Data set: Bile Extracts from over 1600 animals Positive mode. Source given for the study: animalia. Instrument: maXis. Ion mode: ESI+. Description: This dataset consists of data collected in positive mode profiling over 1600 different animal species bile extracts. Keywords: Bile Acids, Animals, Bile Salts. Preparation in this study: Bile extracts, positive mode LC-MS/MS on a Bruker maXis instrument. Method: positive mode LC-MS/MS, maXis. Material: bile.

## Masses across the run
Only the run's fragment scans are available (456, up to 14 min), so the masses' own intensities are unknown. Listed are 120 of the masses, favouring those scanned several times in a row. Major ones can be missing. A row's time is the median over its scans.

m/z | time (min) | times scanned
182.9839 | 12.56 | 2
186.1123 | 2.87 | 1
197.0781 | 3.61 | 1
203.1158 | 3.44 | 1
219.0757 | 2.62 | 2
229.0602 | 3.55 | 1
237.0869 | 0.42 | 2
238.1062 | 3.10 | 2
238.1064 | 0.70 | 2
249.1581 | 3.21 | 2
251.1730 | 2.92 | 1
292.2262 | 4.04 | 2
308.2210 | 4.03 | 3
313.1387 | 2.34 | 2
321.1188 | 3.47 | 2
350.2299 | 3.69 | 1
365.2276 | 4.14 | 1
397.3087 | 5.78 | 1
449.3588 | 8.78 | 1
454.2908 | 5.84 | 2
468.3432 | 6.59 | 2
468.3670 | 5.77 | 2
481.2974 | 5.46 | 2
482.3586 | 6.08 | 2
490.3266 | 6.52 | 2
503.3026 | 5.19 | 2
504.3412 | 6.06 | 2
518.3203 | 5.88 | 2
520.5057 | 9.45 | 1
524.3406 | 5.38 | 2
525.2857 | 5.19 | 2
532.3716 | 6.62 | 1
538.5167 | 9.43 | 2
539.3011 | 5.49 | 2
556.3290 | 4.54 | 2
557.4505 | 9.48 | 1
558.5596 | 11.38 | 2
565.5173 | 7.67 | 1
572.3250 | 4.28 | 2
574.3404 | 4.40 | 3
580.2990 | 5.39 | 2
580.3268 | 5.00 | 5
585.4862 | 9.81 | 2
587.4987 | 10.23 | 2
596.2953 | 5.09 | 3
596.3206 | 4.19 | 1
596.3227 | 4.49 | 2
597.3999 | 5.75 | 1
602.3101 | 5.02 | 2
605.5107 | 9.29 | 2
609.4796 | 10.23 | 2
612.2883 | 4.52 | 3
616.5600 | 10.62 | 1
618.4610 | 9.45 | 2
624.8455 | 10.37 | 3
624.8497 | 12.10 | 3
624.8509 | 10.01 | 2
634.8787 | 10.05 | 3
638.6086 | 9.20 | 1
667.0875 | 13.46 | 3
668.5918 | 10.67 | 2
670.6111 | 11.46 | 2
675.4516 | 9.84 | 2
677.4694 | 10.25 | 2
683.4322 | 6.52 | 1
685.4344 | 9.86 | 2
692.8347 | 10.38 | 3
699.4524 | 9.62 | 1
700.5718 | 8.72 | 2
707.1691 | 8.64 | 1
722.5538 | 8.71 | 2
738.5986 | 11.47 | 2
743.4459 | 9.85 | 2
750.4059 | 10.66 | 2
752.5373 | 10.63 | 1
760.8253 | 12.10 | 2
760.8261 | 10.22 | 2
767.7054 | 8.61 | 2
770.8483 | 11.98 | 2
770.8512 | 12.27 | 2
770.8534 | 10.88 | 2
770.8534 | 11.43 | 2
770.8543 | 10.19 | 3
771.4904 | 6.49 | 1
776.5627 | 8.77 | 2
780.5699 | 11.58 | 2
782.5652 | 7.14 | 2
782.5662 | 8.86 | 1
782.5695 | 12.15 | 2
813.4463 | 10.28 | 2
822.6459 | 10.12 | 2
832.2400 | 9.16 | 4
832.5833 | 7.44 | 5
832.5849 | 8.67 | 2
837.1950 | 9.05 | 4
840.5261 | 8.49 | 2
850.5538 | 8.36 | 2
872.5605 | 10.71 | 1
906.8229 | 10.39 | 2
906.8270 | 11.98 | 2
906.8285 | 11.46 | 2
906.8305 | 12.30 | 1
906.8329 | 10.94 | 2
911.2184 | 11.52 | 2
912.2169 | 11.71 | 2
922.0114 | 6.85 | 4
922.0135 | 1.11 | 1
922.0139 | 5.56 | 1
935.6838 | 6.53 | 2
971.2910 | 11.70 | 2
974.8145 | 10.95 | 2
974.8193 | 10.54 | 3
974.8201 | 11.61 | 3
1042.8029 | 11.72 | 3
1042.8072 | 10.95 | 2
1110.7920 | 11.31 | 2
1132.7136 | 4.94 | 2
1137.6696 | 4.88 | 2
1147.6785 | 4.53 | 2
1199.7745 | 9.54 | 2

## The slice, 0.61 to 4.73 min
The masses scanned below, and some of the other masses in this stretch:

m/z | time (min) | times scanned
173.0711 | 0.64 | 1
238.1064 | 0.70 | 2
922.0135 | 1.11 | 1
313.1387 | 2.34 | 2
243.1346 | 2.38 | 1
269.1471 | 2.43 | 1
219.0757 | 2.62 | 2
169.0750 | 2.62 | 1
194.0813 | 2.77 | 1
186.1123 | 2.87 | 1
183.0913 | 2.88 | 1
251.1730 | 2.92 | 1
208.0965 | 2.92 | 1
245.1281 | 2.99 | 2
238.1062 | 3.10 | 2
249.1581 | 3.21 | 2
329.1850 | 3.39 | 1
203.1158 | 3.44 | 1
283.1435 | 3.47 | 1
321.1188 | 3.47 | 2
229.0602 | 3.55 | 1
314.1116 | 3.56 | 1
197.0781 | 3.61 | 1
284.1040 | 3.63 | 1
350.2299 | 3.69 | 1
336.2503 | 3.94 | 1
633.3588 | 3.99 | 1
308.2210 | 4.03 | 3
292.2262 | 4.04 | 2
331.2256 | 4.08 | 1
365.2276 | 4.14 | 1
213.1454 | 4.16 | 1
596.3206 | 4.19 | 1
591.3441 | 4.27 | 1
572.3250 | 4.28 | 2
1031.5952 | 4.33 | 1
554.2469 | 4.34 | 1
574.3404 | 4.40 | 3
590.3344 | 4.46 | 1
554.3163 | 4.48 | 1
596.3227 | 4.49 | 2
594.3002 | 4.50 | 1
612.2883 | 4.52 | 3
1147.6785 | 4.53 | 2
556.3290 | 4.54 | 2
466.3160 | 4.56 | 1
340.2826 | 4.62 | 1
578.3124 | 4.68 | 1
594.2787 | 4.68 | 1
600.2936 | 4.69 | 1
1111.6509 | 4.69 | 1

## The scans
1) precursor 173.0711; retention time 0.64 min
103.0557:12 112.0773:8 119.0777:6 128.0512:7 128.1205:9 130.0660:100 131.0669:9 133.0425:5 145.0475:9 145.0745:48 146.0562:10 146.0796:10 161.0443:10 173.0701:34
Ion formula C10H9N2O+; adduct and structure open. A better scan would help confirm this.

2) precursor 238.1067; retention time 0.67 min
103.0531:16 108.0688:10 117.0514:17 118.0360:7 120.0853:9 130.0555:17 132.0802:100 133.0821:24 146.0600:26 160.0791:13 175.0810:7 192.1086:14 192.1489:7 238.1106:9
Likely formula C12H15NO4 ([M+H]+, ion C12H16NO4+).
Annotated peaks: m/z 103.0531 C8H7+ (C4H9NO4 lost); m/z 132.0802 C9H10N+ (C3H6O4 lost); m/z 146.0600 C9H8NO+ (C3H8O3 lost)

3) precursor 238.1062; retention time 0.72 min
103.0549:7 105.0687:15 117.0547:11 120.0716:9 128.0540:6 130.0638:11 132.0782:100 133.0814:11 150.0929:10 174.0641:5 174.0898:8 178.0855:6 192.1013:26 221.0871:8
[M+H]+ of C12H15NO4; a weak lead is 2-[(2-methoxyacetyl)amino]-3-phenylpropanoic acid, COCC(=O)NC(Cc1ccccc1)C(=O)O or something close to it.
Annotated peaks: m/z 103.0549 C8H7+ (C4H9NO4 lost); m/z 105.0687 C8H9+ (C4H7NO4 lost); m/z 117.0547 C5H9O3+ (C7H7NO lost); m/z 130.0638 C9H8N+ (C3H8O4 lost); m/z 174.0898 C11H12NO+ (CH2O2 + H2O lost); m/z 178.0855 C10H12NO2+ (C2H4O2 lost); m/z 192.1013 C11H14NO2+ (CH2O2 lost)
Candidates for C12H15NO4 [M+H]+, with the chance of each: 2-[(2-methoxyacetyl)amino]-3-phenylpropanoic acid, COCC(=O)NC(Cc1ccccc1)C(=O)O: 0.33; N-lactoyl-phenylalanine, CC(O)C(=O)NC(Cc1ccccc1)C(=O)O: 0.05; something else: 0.62

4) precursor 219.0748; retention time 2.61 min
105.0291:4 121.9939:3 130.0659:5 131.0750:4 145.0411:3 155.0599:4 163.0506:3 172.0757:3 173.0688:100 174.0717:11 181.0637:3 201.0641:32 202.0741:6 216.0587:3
Likely formula C11H10N2O3 ([M+H]+, ion C11H11N2O3+).
Annotated peaks: m/z 105.0291 C2H5N2O3+ (C9H6 lost); m/z 130.0659 C9H8N+ (C2H3NO3 lost); m/z 173.0688 C10H9N2O+ (CH2O2 lost); m/z 201.0641 C11H9N2O2+ (H2O lost)
Candidates for C11H10N2O3 [M+H]+, with the chance of each: O=C(O)CCc1nc2ccccc2c(=O)[nH]1: 0.41; something else: 0.59

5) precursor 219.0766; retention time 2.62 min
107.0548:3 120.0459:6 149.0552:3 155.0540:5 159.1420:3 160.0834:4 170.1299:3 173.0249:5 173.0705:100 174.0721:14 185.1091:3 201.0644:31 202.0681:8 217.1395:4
Likely formula C11H10N2O3 ([M+H]+, ion C11H11N2O3+). A better scan would help confirm this.
Annotated peaks: m/z 173.0705 C10H9N2O+ (CH2O2 lost); m/z 201.0644 C11H9N2O2+ (H2O lost)
Candidates for C11H10N2O3 [M+H]+, with the chance of each: O=C(O)CCc1nc2ccccc2c(=O)[nH]1: 0.34; something else: 0.66

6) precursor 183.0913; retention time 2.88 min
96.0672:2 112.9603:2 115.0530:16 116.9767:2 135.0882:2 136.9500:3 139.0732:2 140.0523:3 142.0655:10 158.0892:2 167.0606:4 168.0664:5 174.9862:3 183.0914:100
Ion formula C12H11N2+; adduct and structure open.
Annotated peaks: m/z 115.0530 C9H7+ (C3H4N2 lost); m/z 142.0655 C10H8N+ (C2H3N lost); m/z 167.0606 C11H7N2+ (CH4 lost); m/z 183.0914 C12H11N2+ (precursor)

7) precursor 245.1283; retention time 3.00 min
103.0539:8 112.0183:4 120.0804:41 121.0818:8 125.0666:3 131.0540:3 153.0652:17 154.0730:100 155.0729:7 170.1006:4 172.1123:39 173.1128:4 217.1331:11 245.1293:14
Ion formula C14H17N2O2+; adduct and structure open.
Annotated peaks: m/z 103.0539 C8H7+ (C6H10N2O2 lost); m/z 120.0804 C8H10N+ (C6H7NO2 lost); m/z 153.0652 C7H9N2O2+ (C7H8 lost); m/z 172.1123 C12H14N+ (C2H3NO2 lost); m/z 217.1331 C13H17N2O+ (CO lost); m/z 245.1293 C14H17N2O2+ (precursor)

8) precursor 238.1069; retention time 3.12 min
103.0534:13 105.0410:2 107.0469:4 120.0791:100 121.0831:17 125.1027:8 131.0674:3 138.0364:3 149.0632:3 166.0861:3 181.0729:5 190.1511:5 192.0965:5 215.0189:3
Likely formula C12H15NO4 ([M+H]+, ion C12H16NO4+). A better scan would help confirm this.
Annotated peaks: m/z 103.0534 C8H7+ (C4H9NO4 lost); m/z 120.0791 C8H10N+ (C4H6O4 lost)
Candidates for C12H15NO4 [M+H]+, with the chance of each: N-lactoyl-phenylalanine, CC(O)C(=O)NC(Cc1ccccc1)C(=O)O: 0.12; something else: 0.88

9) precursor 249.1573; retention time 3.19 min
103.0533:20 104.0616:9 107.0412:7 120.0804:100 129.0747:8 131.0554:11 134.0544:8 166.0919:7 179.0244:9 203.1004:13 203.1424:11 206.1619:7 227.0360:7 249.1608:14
Ion formula probably C14H21N2O2+. A better scan would help confirm this.
Annotated peaks: m/z 103.0533 C8H7+ (C6H14N2O2 lost); m/z 120.0804 C8H10N+ (C6H11NO2 lost); m/z 249.1608 C14H21N2O2+ (precursor)

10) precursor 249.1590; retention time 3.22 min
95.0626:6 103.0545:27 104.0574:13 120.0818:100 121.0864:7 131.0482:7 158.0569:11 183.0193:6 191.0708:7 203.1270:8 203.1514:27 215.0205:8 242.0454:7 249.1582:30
Likely formula C14H20N2O2 ([M+H]+, ion C14H21N2O2+).

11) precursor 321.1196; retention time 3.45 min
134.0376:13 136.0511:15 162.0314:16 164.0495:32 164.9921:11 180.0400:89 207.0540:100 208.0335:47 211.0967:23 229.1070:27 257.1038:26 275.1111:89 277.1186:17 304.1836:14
Losses from the precursor: CH2O2 + H2O to 257.1038. Ranked ion formulas (unconfirmed): C14H17N4O5+, score 0.27. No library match.

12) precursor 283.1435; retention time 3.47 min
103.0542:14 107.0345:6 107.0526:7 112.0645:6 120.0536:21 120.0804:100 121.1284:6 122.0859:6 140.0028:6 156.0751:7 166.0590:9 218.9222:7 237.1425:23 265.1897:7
Likely formula C17H18N2O2 ([M+H]+, ion C17H19N2O2+).
Annotated peaks: m/z 103.0542 C8H7+ (C9H12N2O2 lost); m/z 120.0804 C8H10N+ (C9H9NO2 lost)

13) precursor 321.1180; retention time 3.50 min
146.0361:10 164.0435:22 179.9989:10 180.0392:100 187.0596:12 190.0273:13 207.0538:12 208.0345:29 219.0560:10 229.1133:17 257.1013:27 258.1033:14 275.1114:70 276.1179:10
Losses from the precursor: CH2O2 to 275.1114, CH2O2 + H2O to 257.1013. No confident formula. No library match.

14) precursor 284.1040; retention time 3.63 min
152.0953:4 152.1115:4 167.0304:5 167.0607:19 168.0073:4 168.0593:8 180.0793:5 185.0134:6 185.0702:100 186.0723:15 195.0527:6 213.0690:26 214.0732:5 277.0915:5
Ion formula probably C15H14N3O3+. A better scan would help confirm this.
Annotated peaks: m/z 167.0607 C11H7N2+ (C4H7NO3 lost); m/z 180.0793 C13H10N+ (C2H4N2O3 lost); m/z 185.0702 C11H9N2O+ (C4H5NO2 lost); m/z 195.0527 C12H7N2O+ (C3H7NO2 lost)
Candidates for C15H13N3O3 [M+H]+, with the chance of each: 2-(9H-pyrido[3,4-b]indole-3-carbonylamino)propanoic acid, CC(NC(=O)c1cc2c(cn1)[nH]c1ccccc12)C(=O)O: 0.29; something else: 0.71

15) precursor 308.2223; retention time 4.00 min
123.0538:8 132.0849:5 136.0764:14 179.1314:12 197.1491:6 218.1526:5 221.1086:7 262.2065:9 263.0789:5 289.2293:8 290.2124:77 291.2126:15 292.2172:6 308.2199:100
Ion formula probably C18H30NO3+.
Annotated peaks: m/z 136.0764 C8H10NO+ (C10H20O2 lost); m/z 218.1526 C14H20NO+ (C4H10O2 lost); m/z 290.2124 C18H28NO2+ (H2O lost); m/z 308.2199 C18H30NO3+ (precursor)

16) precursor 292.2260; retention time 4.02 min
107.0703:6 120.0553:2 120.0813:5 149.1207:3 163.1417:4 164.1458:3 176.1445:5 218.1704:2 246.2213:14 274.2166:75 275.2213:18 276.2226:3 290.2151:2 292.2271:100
Ion formula probably C18H30NO2+. A better scan would help confirm this.
Annotated peaks: m/z 120.0813 C8H10N+ (C10H20O2 lost); m/z 246.2213 C17H28N+ (CH2O2 lost); m/z 274.2166 C18H28NO+ (H2O lost); m/z 292.2271 C18H30NO2+ (precursor)

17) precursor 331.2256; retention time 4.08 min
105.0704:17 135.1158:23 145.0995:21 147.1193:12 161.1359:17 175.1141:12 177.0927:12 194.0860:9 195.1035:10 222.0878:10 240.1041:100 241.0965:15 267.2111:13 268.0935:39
Ion formula probably C21H31O3+. Much of the strong signal is not assigned to this ion.

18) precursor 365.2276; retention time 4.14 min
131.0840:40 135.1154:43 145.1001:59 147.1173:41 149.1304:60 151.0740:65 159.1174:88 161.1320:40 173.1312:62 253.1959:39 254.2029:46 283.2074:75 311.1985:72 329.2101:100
Fragments with one fitting formula: 161.1320 C12H17+. No confident formula. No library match.

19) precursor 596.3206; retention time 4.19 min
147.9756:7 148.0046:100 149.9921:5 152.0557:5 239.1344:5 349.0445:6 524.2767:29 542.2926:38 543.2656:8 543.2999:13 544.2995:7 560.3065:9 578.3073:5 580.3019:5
Ion formula probably C29H51NNaO8S+.
Annotated peaks: m/z 148.0046 C4H6NO3S+; m/z 152.0557 C4H10NO5+; m/z 543.2999 C28H47O8S+ (CH4NNa lost); m/z 578.3073 C29H49NNaO7S+ (H2O lost)

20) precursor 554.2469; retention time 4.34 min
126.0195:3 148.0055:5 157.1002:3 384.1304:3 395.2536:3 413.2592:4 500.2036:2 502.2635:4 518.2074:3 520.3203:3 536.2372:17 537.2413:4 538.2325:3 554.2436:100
Ion formula probably C29H36N3O8+. A better scan would help confirm this.
Annotated peaks: m/z 157.1002 C12H13+; m/z 395.2536 C26H35O3+ (C3HN3O5 lost); m/z 413.2592 C28H33N2O+ (CH3NO7 lost); m/z 500.2036 C25H30N3O8+ (C4H6 lost); m/z 536.2372 C29H34N3O7+ (H2O lost); m/z 554.2436 C29H36N3O8+ (precursor)

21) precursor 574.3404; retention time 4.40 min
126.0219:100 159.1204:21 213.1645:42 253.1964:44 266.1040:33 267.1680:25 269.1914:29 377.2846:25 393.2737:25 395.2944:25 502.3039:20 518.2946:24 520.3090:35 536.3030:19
Likely CC(CCC(O)C(C)C(=O)NCCS(=O)(=O)O)C1CCC2C3C(O)CC4CC(O)CCC4(C)C3CC(O)C12C or a close isomer (C29H51NO8S, [M+H]+).
Annotated peaks: m/z 126.0219 C2H8NO3S+; m/z 159.1204 C9H19S+; m/z 253.1964 C16H29S+; m/z 266.1040 C10H20NO5S+; m/z 269.1914 C16H29OS+; m/z 393.2737 C27H37O2+; m/z 520.3090 C29H46NO5S+ (3 H2O lost)
Candidates for C29H51NO8S [M+H]+, with the chance of each: CC(CCC(O)C(C)C(=O)NCCS(=O)(=O)O)C1CCC2C3C(O)CC4CC(O)CCC4(C)C3CC(O)C12C: 0.10; something else: 0.90

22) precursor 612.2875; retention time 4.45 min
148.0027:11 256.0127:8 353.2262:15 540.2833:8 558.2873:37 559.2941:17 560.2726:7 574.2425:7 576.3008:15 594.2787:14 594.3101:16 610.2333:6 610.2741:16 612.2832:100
Losses from the precursor: H2O to 594.2787. Ranked ion formulas (unconfirmed): C35H43NNaO7+, score 0.10. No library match.

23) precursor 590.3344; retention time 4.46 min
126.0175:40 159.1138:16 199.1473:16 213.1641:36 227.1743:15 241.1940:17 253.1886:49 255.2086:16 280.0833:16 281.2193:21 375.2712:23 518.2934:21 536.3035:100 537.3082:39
Ion formula probably C29H52NO9S+.
Annotated peaks: m/z 126.0175 C5H4NO3+; m/z 199.1473 C15H19+; m/z 241.1940 C18H25+; m/z 255.2086 C19H27+; m/z 280.0833 C10H18NO6S+; m/z 518.2934 C29H44NO5S+; m/z 536.3035 C29H46NO6S+ (3 H2O lost)

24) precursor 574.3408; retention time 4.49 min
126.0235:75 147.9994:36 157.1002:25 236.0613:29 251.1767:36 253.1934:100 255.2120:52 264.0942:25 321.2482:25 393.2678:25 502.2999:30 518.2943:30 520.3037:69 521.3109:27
Likely CC(CCC(O)C(C)C(=O)NCCS(=O)(=O)O)C1CCC2C3C(O)CC4CC(O)CCC4(C)C3CC(O)C12C or a close isomer (C29H51NO8S, [M+H]+). Likely class: Steroids and steroid derivatives.
Annotated peaks: m/z 157.1002 C12H13+; m/z 251.1767 C19H23+; m/z 253.1934 C19H25+; m/z 255.2120 C16H31S+; m/z 502.2999 C29H44NO4S+; m/z 521.3109 C26H49O8S+ (C3H3N lost)
Candidates for C29H51NO8S [M+H]+, with the chance of each: CC(CCC(O)C(C)C(=O)NCCS(=O)(=O)O)C1CCC2C3C(O)CC4CC(O)CCC4(C)C3CC(O)C12C: 0.20; something else: 0.80

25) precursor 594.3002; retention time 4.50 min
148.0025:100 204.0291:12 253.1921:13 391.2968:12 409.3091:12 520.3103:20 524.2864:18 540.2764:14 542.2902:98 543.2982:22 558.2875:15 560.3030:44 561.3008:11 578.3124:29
Ion formula probably C29H49NNaO8S+. A better scan would help confirm this.
Annotated peaks: m/z 520.3103 C29H46NO5S+

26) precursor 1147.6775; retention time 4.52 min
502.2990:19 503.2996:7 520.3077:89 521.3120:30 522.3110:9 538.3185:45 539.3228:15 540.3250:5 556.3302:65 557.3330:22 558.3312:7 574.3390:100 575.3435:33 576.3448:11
Ion formula C58H103N2O16S2+; adduct and structure open. Much of the strong signal is not assigned to this ion.

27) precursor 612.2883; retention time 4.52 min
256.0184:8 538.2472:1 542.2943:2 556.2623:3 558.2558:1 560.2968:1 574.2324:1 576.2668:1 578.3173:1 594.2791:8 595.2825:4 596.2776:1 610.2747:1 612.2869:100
Losses from the precursor: H2O to 594.2791, 2 H2O to 576.2668, 3 H2O to 558.2558. Ranked ion formulas (unconfirmed): C28H48NNaO10P+, score 0.25. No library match.

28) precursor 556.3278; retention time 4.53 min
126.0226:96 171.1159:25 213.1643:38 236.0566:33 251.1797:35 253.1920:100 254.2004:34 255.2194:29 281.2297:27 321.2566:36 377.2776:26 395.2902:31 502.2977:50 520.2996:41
CC(CCC(O)C(C)C(=O)NCCS(=O)(=O)O)C1CCC2C3C(O)CC4CC(O)CCC4(C)C3CC(O)C12C or a close isomer (C29H51NO8S, [M+H-H2O]+). Likely class: Steroids and steroid derivatives.
Annotated peaks: m/z 126.0226 C2H8NO3S+; m/z 171.1159 C13H15+; m/z 236.0566 C8H14NO5S+; m/z 253.1920 C19H25+; m/z 281.2297 C18H33S+; m/z 321.2566 C21H37S+; m/z 395.2902 C27H39O2+; m/z 502.2977 C29H44NO4S+ (3 H2O lost)
Candidates for C29H51NO8S [M+H-H2O]+, with the chance of each: CC(CCC(O)C(C)C(=O)NCCS(=O)(=O)O)C1CCC2C3C(O)CC4CC(O)CCC4(C)C3CC(O)C12C: 0.21; something else: 0.79

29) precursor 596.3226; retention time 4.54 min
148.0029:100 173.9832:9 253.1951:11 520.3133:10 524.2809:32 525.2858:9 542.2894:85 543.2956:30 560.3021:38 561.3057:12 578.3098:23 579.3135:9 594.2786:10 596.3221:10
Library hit: CC(CCC(O)C(C)C(=O)NCCS(=O)(=O)O)C1CCC2C3C(O)CC4CC(O)CCC4(C)C3CC(O)C12C; C29H51NO8S; [M+Na]+. Stereochemistry is not determined.
Annotated peaks: m/z 578.3098 C29H49NNaO7S+ (H2O lost); m/z 596.3221 C29H51NNaO8S+ (precursor)

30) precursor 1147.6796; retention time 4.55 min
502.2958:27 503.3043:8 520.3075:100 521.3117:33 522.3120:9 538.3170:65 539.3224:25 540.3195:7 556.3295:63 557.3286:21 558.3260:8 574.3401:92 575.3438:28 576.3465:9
Comes out with scan 28, and together they fit one molecule, C29H51NO8S, as [M+H-H2O]+ there and [2M+H]+ here. That would make the ion C58H103N2O16S2+.

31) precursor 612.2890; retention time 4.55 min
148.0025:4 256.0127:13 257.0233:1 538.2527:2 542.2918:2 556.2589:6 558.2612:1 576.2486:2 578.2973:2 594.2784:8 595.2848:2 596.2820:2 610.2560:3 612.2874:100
Losses from the precursor: H2O to 594.2784, H2S to 578.2973. Ranked ion formulas (unconfirmed): C30H47NO10P+, score 0.29; C32H42N3O9+, score 0.21; C35H43NNaO7+, score 0.19. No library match.

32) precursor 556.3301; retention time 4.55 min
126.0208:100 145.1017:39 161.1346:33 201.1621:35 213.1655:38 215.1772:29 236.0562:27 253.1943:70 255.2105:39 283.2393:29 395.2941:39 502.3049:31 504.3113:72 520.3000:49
Ion formula probably C29H50NO7S+.
Annotated peaks: m/z 126.0208 C2H8NO3S+; m/z 145.1017 C11H13+; m/z 161.1346 C9H21S+; m/z 201.1621 C15H21+; m/z 213.1655 C13H25S+; m/z 215.1772 C16H23+; m/z 253.1943 C19H25+; m/z 283.2393 C21H31+

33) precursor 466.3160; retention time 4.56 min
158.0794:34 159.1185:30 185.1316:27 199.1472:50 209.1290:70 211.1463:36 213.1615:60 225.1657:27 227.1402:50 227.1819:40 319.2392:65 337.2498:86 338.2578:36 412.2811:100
glycocholic acid, CC(CCC(=O)NCC(=O)O)C1CCC2C3C(O)CC4CC(O)CCC4(C)C3CC(O)C12C or a close isomer (C26H43NO6, [M+H]+). A better scan would help confirm this.
Annotated peaks: m/z 158.0794 C7H12NO3+; m/z 185.1316 C14H17+; m/z 199.1472 C15H19+; m/z 211.1463 C16H19+; m/z 213.1615 C16H21+; m/z 227.1402 C16H19O+; m/z 319.2392 C24H31+; m/z 337.2498 C24H33O+; m/z 412.2811 C26H38NO3+ (3 H2O lost)
Candidates for C26H43NO6 [M+H]+, with the chance of each: glycocholic acid, CC(CCC(=O)NCC(=O)O)C1CCC2C3C(O)CC4CC(O)CCC4(C)C3CC(O)C12C: 0.35; CC(CCC(=O)NCC(=O)O)C1CCC2C3(O)CCC4CC(O)CCC4(C)C3CC(O)C12C: 0.11; glycohyocholic acid, CC(CCC(=O)NCC(=O)O)C1CCC2C3C(O)C(O)C4CC(O)CCC4(C)C3CCC12C: 0.07; CC(CCC(=O)NCC(=O)O)C1CCC2C3CC(O)C4C(O)CCCC4(C)C3CC(O)C12C: 0.05; CC(CCC(=O)NCC(=O)O)C1CCC2C3C(O)CC4CC(O)CCC4(C)C3CC(C)C12O: 0.04; something else: 0.38

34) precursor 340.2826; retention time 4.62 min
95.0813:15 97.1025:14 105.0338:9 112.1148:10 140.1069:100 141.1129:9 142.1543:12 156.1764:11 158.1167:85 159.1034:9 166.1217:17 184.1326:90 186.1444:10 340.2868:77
Ranked ion formulas (unconfirmed): C20H38NO3+, score 0.34. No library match.

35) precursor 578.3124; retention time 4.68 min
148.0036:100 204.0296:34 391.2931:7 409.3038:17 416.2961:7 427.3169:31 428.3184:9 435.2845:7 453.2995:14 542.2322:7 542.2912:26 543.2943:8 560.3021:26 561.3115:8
Likely formula C29H49NO7S ([M+Na]+, ion C29H49NNaO7S+).
Annotated peaks: m/z 391.2931 C26H40NaO+ (C3H9NO6S lost); m/z 409.3038 C26H42NaO2+ (C3H7NO5S lost); m/z 560.3021 C29H47NNaO6S+ (H2O lost)

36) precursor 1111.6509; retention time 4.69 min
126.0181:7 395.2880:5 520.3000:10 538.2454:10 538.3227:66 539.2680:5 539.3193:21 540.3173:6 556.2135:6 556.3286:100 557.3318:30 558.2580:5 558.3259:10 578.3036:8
Elutes with scan 35, and the two masses fit one molecule, C29H49NO7S, as [M+Na]+ there and [2M+H]+ here. So this ion is probably C58H99N2O14S2+.

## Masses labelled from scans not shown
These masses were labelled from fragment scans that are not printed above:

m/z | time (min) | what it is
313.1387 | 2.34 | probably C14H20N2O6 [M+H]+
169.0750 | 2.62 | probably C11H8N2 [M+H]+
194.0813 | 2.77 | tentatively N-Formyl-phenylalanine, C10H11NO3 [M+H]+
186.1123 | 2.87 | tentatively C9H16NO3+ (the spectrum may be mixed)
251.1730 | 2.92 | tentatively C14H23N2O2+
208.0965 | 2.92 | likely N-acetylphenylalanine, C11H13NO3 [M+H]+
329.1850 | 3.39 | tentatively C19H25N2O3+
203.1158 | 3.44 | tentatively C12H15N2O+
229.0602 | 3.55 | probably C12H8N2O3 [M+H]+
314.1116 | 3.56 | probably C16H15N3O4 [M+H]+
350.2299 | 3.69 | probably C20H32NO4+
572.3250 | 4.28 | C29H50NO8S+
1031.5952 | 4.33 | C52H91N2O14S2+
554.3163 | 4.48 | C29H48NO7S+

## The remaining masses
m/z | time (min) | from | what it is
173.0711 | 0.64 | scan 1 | probably C10H9N2O+
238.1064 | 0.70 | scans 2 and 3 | tentatively 2-[(2-methoxyacetyl)amino]-3-phenylpropanoic acid or an isomer, C12H15NO4 [M+H]+
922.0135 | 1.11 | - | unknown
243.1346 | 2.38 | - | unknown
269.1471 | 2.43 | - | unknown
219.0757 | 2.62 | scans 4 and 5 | probably C11H10N2O3 [M+H]+
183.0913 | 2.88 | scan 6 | C12H11N2+
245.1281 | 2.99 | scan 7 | C14H17N2O2+
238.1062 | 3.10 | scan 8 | probably C12H15NO4 [M+H]+
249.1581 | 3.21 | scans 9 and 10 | probably C14H20N2O2 [M+H]+
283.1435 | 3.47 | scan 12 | probably C17H18N2O2 [M+H]+
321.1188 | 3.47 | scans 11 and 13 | unknown
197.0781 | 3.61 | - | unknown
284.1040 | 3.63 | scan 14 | tentatively C15H14N3O3+
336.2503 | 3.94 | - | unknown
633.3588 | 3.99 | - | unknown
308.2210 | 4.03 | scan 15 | tentatively C18H30NO3+
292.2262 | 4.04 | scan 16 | tentatively C18H30NO2+
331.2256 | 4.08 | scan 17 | tentatively C21H31O3+ (the spectrum may be mixed)
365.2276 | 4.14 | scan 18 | unknown
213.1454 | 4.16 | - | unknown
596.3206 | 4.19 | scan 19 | tentatively C29H51NNaO8S+
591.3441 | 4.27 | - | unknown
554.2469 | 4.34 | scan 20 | tentatively C29H36N3O8+
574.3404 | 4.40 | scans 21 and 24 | likely CC(CCC(O)C(C)C(=O)NCCS(=O)(=O)O)C1CCC2C3C(O)CC4CC(O)CCC4(C)C3CC(O)C12C or an isomer, C29H51NO8S [M+H]+
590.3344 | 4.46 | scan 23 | tentatively C29H52NO9S+
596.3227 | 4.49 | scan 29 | putatively CC(CCC(O)C(C)C(=O)NCCS(=O)(=O)O)C1CCC2C3C(O)CC4CC(O)CCC4(C)C3CC(O)C12C, C29H51NO8S [M+Na]+
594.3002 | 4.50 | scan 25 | tentatively C29H49NNaO8S+
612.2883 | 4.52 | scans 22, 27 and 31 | unknown
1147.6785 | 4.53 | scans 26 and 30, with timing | probably [2M+H]+ of the molecule that gives 596.3227 (C29H51NO8S)
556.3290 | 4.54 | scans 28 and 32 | CC(CCC(O)C(C)C(=O)NCCS(=O)(=O)O)C1CCC2C3C(O)CC4CC(O)CCC4(C)C3CC(O)C12C or an isomer, C29H51NO8S [M+H-H2O]+
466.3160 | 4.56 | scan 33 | likely glycocholic acid or an isomer, C26H43NO6 [M+H]+
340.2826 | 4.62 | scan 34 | unknown
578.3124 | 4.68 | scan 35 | probably C29H49NO7S [M+Na]+
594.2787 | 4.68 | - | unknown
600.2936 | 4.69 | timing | probably [M+2Na-H]+ of the molecule that gives 578.3124 (C29H49NO7S)
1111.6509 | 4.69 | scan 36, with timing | probably [2M+H]+ of the molecule that gives 578.3124 (C29H49NO7S)

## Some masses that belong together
- At 4.49 min, 2 masses probably come from one molecule, putatively CC(CCC(O)C(C)C(=O)NCCS(=O)(=O)O)C1CCC2C3C(O)CC4CC(O)CCC4(C)C3CC(O)C12C (C29H51NO8S): 596.3227 [M+Na]+ and 1147.6785 [2M+H]+.
- At 4.68 min, 3 masses probably come from one molecule, C29H49NO7S: 578.3124 [M+Na]+, 600.2936 [M+2Na-H]+ and 1111.6509 [2M+H]+.